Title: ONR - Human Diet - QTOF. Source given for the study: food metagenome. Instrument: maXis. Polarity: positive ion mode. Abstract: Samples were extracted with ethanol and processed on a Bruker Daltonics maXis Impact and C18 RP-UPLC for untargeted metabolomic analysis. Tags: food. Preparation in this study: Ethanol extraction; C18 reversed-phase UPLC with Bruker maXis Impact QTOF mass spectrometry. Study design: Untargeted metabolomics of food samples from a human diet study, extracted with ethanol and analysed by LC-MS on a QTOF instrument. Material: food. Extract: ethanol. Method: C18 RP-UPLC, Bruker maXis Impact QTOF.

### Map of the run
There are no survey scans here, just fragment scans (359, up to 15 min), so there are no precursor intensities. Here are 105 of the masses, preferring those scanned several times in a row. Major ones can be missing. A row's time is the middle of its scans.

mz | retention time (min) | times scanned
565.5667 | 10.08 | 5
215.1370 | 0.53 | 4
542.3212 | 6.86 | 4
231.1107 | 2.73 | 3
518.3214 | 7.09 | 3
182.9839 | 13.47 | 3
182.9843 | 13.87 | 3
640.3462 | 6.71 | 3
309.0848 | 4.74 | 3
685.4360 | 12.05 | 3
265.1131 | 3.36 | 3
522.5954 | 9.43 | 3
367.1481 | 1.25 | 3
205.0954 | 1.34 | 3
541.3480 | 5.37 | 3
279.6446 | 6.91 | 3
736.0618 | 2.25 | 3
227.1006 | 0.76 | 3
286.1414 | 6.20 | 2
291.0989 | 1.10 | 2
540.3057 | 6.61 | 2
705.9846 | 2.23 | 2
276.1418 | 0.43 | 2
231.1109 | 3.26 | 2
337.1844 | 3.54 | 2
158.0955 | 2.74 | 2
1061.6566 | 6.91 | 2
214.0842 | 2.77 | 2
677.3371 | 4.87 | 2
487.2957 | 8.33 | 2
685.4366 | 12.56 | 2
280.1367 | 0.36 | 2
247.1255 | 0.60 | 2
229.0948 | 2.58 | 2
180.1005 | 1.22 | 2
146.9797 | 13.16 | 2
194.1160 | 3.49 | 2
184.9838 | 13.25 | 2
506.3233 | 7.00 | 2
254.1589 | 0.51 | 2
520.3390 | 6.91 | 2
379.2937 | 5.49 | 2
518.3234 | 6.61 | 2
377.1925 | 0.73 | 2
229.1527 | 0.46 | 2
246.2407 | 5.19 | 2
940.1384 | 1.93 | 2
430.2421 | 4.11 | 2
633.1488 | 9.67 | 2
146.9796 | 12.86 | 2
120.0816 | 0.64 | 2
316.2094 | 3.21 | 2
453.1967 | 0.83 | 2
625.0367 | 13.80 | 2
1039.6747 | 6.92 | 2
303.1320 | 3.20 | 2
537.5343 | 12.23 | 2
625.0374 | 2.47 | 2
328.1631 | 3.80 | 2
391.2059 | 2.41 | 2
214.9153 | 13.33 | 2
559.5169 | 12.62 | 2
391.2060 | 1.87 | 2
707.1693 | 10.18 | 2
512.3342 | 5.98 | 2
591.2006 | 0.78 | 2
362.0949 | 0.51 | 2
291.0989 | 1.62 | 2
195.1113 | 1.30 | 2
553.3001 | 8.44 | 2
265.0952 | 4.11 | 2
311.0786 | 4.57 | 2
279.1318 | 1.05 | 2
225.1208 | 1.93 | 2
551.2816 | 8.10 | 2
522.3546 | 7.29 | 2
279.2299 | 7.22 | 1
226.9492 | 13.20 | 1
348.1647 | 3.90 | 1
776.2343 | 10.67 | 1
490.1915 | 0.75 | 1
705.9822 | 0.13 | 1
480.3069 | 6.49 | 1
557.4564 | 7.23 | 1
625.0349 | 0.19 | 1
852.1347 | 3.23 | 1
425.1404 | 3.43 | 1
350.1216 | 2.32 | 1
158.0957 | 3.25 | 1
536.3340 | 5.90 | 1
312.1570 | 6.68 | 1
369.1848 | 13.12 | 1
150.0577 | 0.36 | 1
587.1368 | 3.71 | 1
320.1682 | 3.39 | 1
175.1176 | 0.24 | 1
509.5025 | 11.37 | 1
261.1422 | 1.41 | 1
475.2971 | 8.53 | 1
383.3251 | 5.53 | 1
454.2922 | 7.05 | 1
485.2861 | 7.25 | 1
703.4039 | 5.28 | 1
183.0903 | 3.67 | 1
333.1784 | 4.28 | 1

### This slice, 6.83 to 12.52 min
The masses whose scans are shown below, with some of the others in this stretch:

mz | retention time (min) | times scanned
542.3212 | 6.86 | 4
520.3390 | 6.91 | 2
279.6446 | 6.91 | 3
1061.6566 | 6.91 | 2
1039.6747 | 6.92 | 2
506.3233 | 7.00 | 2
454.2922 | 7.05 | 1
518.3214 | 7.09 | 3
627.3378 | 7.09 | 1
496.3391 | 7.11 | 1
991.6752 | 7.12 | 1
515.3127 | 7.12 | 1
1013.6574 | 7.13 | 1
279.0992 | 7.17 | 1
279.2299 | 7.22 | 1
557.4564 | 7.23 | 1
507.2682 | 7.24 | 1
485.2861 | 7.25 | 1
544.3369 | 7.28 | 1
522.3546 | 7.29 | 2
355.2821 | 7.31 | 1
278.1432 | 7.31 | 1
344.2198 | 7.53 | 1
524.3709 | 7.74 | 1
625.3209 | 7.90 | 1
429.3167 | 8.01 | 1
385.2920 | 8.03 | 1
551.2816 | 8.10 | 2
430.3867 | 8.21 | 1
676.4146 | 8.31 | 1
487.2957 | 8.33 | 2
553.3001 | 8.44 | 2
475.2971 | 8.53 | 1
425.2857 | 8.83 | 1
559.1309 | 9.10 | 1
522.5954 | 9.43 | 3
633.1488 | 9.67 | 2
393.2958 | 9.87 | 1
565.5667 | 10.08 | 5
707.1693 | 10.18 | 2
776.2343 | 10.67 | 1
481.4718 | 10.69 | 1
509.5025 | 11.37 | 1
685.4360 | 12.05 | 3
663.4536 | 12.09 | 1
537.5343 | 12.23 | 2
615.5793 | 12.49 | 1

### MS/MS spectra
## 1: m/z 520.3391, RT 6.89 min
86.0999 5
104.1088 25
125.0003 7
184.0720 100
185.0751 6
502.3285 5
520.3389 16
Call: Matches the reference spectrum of LPC 18:2: C26H50NO7P, ion [M+H]+. Class: lysophosphatidylcholine.
Peak formulas, by exact mass:
125.0003 C2H6O4P+
184.0720 C5H15NO4P+
502.3285 C26H49NO6P+ (H2O lost)
520.3389 precursor

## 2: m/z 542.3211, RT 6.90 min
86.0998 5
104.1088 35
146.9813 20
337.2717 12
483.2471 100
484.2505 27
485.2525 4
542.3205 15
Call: Elutes with scan 1, and the two masses fit one molecule, C26H50NO7P, as [M+H]+ there and [M+Na]+ here. The ion is then C26H50NNaO7P+.
Peak formulas, by exact mass:
146.9813 C2H5NaO4P+
483.2471 C23H41NaO7P+ (C3H9N lost)
542.3205 precursor

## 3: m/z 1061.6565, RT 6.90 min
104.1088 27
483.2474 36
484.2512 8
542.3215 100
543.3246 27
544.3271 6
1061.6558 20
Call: Comes out with scan 1, and together they fit one molecule, C26H50NO7P, as [M+H]+ there and [2M+Na]+ here. That would make the ion C52H100N2NaO14P2+.

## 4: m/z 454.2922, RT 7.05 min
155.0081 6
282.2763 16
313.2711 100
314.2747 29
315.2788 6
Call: [M+H]+ of LPE 16:0, C21H44NO7P (rule-based lipid annotation).
Peak formulas, by exact mass:
282.2763 C18H36NO+ (C3H9O6P lost)
313.2711 C19H37O3+ (C2H8NO4P lost)

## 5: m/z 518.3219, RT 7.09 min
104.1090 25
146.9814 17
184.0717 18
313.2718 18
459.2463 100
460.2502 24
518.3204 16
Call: C24H50NO7P, [M+Na]+: LPC 16:0 or an isomer (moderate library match). Class: lysophosphatidylcholine.
Peak formulas, by exact mass:
146.9814 C2H5NaO4P+
313.2718 C19H37O3+
459.2463 C21H41NaO7P+ (C3H9N lost)
518.3204 precursor

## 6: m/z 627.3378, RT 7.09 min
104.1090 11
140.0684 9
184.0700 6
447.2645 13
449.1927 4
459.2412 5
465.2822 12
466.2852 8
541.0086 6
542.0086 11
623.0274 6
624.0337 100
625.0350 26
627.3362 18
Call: Likely formula C30H52O12 ([M+Na]+, ion C30H52NaO12+). Much of the strong signal is not assigned to this ion.

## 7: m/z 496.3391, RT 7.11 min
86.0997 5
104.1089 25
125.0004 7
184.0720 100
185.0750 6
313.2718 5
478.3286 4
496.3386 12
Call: Appears at about the same time as scan 5, and the two masses fit one molecule, C24H50NO7P, as [M+Na]+ there and [M+H]+ here. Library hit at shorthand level: LPC 16:0 | C24H50NO7P | [M+H]+.
Peak formulas, by exact mass:
125.0004 C2H6O4P+
184.0720 C5H15NO4P+
313.2718 C19H37O3+ (C5H14NO4P lost)
478.3286 C24H49NO6P+ (H2O lost)
496.3386 precursor

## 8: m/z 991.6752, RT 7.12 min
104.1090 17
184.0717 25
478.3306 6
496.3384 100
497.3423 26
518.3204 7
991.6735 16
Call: Appears at about the same time as scan 7, and together they fit one molecule, C24H50NO7P, as [M+H]+ there and [2M+H]+ here. The ion is then C48H101N2O14P2+.
Peak formulas, by exact mass:
184.0717 C5H15NO4P+
991.6735 precursor

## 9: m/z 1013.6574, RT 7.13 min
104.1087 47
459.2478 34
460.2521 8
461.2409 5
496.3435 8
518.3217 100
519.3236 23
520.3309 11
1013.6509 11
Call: Appears at about the same time as scan 7, and the two masses fit one molecule, C24H50NO7P, as [M+H]+ there and [2M+Na]+ here. That would make the ion C48H100N2NaO14P2+.
Peak formulas, by exact mass:
104.1087 C5H14NO+
1013.6509 precursor

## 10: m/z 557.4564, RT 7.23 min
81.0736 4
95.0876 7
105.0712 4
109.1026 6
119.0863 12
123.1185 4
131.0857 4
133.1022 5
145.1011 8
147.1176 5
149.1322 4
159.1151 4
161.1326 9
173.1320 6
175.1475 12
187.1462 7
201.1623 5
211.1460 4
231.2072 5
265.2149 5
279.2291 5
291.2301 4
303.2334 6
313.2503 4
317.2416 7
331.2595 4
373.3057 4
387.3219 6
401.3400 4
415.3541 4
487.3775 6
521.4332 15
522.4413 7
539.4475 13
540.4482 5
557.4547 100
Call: Best ion formula, uncertain: C36H61O4+. (p = 0.81).
Peak formulas, by exact mass:
105.0712 C8H9+
109.1026 C8H13+
119.0863 C9H11+
123.1185 C9H15+
131.0857 C10H11+
133.1022 C10H13+
145.1011 C11H13+
147.1176 C11H15+
149.1322 C11H17+
159.1151 C12H15+
161.1326 C12H17+
173.1320 C13H17+
175.1475 C13H19+
187.1462 C14H19+
201.1623 C15H21+
211.1460 C16H19+
265.2149 C17H29O2+
279.2291 C18H31O2+
291.2301 C19H31O2+
303.2334 C20H31O2+
313.2503 C22H33O+
331.2595 C22H35O2+
373.3057 C25H41O2+ (C11H20O2 lost)
387.3219 C26H43O2+ (C10H18O2 lost)
401.3400 C27H45O2+ (C9H16O2 lost)
415.3541 C28H47O2+ (C8H14O2 lost)
487.3775 C31H51O4+ (C5H10 lost)
521.4332 C36H57O2+ (2 H2O lost)
539.4475 C36H59O3+ (H2O lost)
557.4547 precursor

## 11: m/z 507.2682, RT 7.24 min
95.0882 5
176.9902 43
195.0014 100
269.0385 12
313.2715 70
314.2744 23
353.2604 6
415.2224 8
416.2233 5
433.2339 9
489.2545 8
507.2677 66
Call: [M+Na]+ of LPG 16:0, C22H45O9P. (p = 0.91).
Peak formulas, by exact mass:
313.2715 C19H37O3+ (C3H8NaO6P lost)
489.2545 C22H43NaO8P+ (H2O lost)
507.2677 precursor

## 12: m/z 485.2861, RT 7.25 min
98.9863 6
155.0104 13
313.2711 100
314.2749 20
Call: Appears at about the same time as scan 11, and together they fit one molecule, C22H45O9P, as [M+Na]+ there and [M+H]+ here. LPG 16:0, C22H45O9P, [M+H]+ (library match). Branching and the place of the chain on the backbone are not determined.
Peak formulas, by exact mass:
155.0104 C3H8O5P+
313.2711 C19H37O3+ (C3H9O6P lost)

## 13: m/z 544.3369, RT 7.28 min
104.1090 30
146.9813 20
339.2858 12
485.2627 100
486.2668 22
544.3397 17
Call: Likely formula C26H52NO7P ([M+Na]+, ion C26H52NNaO7P+). (p = 0.99). Likely class: Glycerophospholipids.
Peak formulas, by exact mass:
146.9813 C2H5NaO4P+
485.2627 C23H43NaO7P+ (C3H9N lost)
544.3397 precursor

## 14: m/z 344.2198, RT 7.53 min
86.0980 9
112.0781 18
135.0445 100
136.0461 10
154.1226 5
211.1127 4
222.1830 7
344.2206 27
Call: [M+H]+ of Piperolein B (C21H29NO3); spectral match. O=C(CCCCCCC=Cc1ccc2c(c1)OCO2)N1CCCCC1 Regioisomers cannot be ruled out by MS2.
Peak formulas, by exact mass:
86.0980 C5H12N+ (*N1CCCCC1)
135.0445 C8H7O2+
154.1226 C9H16NO+ (*CCCC(=O)N1CCCCC1)
222.1830 C14H24NO+ (*C=CCCCCCCC(=O)N1CCCCC1)
344.2206 precursor

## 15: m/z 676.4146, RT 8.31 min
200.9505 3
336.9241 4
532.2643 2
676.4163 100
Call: Best ion formula, uncertain: C34H63NO10P+. A better scan would help confirm this.

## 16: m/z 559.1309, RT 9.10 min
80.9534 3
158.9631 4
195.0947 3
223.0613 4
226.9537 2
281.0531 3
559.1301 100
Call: Likely siloxane background ion. A better scan would help confirm this. (p = 0.93)

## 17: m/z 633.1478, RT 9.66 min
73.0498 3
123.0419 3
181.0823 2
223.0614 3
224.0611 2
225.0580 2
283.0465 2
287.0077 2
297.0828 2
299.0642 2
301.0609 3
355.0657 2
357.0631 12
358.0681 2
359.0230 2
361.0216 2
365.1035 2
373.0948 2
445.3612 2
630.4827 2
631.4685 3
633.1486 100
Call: Likely siloxane background ion. A better scan would help confirm this. (p = 0.93)

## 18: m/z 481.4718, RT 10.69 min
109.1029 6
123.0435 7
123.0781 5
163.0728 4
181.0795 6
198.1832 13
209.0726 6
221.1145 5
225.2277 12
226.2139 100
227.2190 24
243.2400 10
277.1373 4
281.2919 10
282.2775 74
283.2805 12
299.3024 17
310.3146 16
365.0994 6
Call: Likely formula C30H60N2O2 ([M+H]+, ion C30H61N2O2+). (p = 0.95).
Candidates for C30H60N2O2 [M+H]+, with the chance of each:
CCCCCCCCCCCCCCCC(=O)NCCNC(=O)CCCCCCCCCCC (in silico) (0.18)
other (0.82)
Peak formulas, by exact mass:
109.1029 C8H13+
123.0435 C7H7O2+
198.1832 C12H24NO+
226.2139 C14H28NO+
281.2919 C18H37N2+
282.2775 C18H36NO+ (C12H25NO lost)
299.3024 C18H39N2O+ (C12H22O lost)

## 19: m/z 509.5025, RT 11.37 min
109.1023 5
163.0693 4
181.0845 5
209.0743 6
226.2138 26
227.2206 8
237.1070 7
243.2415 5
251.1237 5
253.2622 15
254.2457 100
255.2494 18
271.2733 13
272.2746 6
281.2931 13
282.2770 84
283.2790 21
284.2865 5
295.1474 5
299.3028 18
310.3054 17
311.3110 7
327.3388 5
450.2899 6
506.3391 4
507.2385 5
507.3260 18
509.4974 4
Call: Likely formula C32H64N2O2 ([M+H]+, ion C32H65N2O2+). (p = 0.93). Likely class: Fatty Acyls.
Candidates for C32H64N2O2 [M+H]+, with the chance of each:
N-[2-(tetradecanoylamino)ethyl]hexadecanamide, CCCCCCCCCCCCCCCC(=O)NCCNC(=O)CCCCCCCCCCCCC (0.50)
other (0.50)
Peak formulas, by exact mass:
109.1023 C8H13+
243.2415 C14H31N2O+
253.2622 C16H33N2+
254.2457 C16H32NO+
271.2733 C16H35N2O+
281.2931 C18H37N2+
282.2770 C18H36NO+
299.3028 C18H39N2O+
327.3388 C20H43N2O+ (C12H22O lost)

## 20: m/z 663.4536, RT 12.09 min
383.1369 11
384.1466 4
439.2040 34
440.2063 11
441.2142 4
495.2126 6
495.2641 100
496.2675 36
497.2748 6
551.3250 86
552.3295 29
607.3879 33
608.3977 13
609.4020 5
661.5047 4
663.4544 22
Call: Tris(2,4-di-tert-butylphenyl)phosphate, C42H63O4P, [M+H]+, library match (level 2). SMILES CC(C)(C)c1ccc(OP(=O)(Oc2ccc(C(C)(C)C)cc2C(C)(C)C)Oc2ccc(C(C)(C)C)cc2C(C)(C)C)c(C(C)(C)C)c1 Isomers are not excluded. (Organic phosphoric acids and derivatives).
Peak formulas, by exact mass:
383.1369 C22H24O4P+
439.2040 C26H32O4P+
441.2142 C26H34O4P+
495.2641 C30H40O4P+ (C12H24 lost)
551.3250 C34H48O4P+ (C8H16 lost)
607.3879 C38H56O4P+ (C4H8 lost)
663.4544 precursor

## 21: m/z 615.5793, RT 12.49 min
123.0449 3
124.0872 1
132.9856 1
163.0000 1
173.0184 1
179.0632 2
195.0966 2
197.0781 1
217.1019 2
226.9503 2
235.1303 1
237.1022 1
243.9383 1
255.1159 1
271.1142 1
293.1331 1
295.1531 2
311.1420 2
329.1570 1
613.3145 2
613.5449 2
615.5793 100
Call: Best ion formula, uncertain: C38H76N2NaO2+. This ion alone may not settle the call.

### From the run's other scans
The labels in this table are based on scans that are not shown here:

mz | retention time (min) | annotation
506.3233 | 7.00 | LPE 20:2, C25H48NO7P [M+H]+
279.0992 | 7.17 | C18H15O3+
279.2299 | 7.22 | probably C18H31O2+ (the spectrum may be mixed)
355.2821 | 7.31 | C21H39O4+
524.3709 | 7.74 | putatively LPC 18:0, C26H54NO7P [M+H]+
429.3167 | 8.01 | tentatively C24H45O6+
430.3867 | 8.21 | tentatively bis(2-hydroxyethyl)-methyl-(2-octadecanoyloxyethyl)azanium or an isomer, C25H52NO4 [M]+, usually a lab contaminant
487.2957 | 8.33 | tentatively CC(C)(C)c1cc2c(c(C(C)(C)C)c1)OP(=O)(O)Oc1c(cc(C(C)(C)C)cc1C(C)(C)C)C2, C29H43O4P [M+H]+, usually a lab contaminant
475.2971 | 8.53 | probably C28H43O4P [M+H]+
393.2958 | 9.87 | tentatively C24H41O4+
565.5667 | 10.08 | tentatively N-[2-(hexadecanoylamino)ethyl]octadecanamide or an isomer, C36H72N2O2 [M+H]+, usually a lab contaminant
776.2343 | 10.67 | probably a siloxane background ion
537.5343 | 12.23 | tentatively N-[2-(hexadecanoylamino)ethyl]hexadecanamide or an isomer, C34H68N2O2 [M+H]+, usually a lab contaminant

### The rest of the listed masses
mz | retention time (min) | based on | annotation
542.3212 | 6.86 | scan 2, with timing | probably [M+Na]+ of the molecule that gives 520.3390 (putatively LPC 18:2)
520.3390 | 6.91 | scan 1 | putatively LPC 18:2, C26H50NO7P [M+H]+
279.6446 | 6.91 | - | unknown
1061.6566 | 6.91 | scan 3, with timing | probably [2M+Na]+ of the molecule that gives 520.3390 (putatively LPC 18:2)
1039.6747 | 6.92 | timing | probably [2M+H]+ of the molecule that gives 520.3390 (putatively LPC 18:2)
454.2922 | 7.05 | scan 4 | LPE 16:0, C21H44NO7P [M+H]+
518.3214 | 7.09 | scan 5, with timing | probably [M+Na]+ of the molecule that gives 496.3391 (putatively LPC 16:0)
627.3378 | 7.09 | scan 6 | probably C30H52O12 [M+Na]+ (the spectrum may be mixed)
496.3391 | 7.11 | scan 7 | putatively LPC 16:0, C24H50NO7P [M+H]+
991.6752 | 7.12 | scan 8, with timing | probably [2M+H]+ of the molecule that gives 496.3391 (putatively LPC 16:0)
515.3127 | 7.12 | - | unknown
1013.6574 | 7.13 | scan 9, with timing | probably [2M+Na]+ of the molecule that gives 496.3391 (putatively LPC 16:0)
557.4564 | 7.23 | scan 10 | tentatively C36H61O4+
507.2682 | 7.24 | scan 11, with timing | probably [M+Na]+ of the molecule that gives 485.2861 (putatively LPG 16:0)
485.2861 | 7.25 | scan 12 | putatively LPG 16:0, C22H45O9P [M+H]+
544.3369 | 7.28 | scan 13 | probably C26H52NO7P [M+Na]+
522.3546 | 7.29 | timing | probably [M+H]+ of the molecule that gives 544.3369 (C26H52NO7P)
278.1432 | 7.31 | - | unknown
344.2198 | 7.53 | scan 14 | putatively Piperolein B, C21H29NO3 [M+H]+
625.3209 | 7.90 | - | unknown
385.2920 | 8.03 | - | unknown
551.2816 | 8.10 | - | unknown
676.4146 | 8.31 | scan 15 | tentatively C34H63NO10P+
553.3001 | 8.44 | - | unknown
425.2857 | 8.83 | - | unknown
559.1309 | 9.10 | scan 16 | probably a siloxane background ion
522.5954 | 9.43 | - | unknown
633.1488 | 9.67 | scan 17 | probably a siloxane background ion
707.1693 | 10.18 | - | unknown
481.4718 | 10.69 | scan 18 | probably C30H60N2O2 [M+H]+
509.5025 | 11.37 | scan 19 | probably C32H64N2O2 [M+H]+
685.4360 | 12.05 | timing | probably [M+Na]+ of the molecule that gives 663.4536 (putatively Tris(2,4-di-tert-butylphenyl)phosphate), usually a lab contaminant
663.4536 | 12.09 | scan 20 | putatively Tris(2,4-di-tert-butylphenyl)phosphate, C42H63O4P [M+H]+, usually a lab contaminant
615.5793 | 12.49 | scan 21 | tentatively C38H76N2NaO2+

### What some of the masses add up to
- At 6.91 min, 4 masses probably come from one molecule, putatively LPC 18:2 (C26H50NO7P): 520.3390 [M+H]+, 542.3212 [M+Na]+, 1039.6747 [2M+H]+ and 1061.6566 [2M+Na]+.
- At 7.11 min, 4 masses probably come from one molecule, putatively LPC 16:0 (C24H50NO7P): 496.3391 [M+H]+, 518.3214 [M+Na]+, 991.6752 [2M+H]+ and 1013.6574 [2M+Na]+.
- At 7.25 min, 2 masses probably come from one molecule, putatively LPG 16:0 (C22H45O9P): 485.2861 [M+H]+ and 507.2682 [M+Na]+.
- At 7.28 min, 2 masses probably come from one molecule, C26H52NO7P: 544.3369 [M+Na]+ and 522.3546 [M+H]+.
- At 12.09 min, 2 masses probably come from one molecule, putatively Tris(2,4-di-tert-butylphenyl)phosphate (C42H63O4P), usually a lab contaminant: 663.4536 [M+H]+ and 685.4360 [M+Na]+.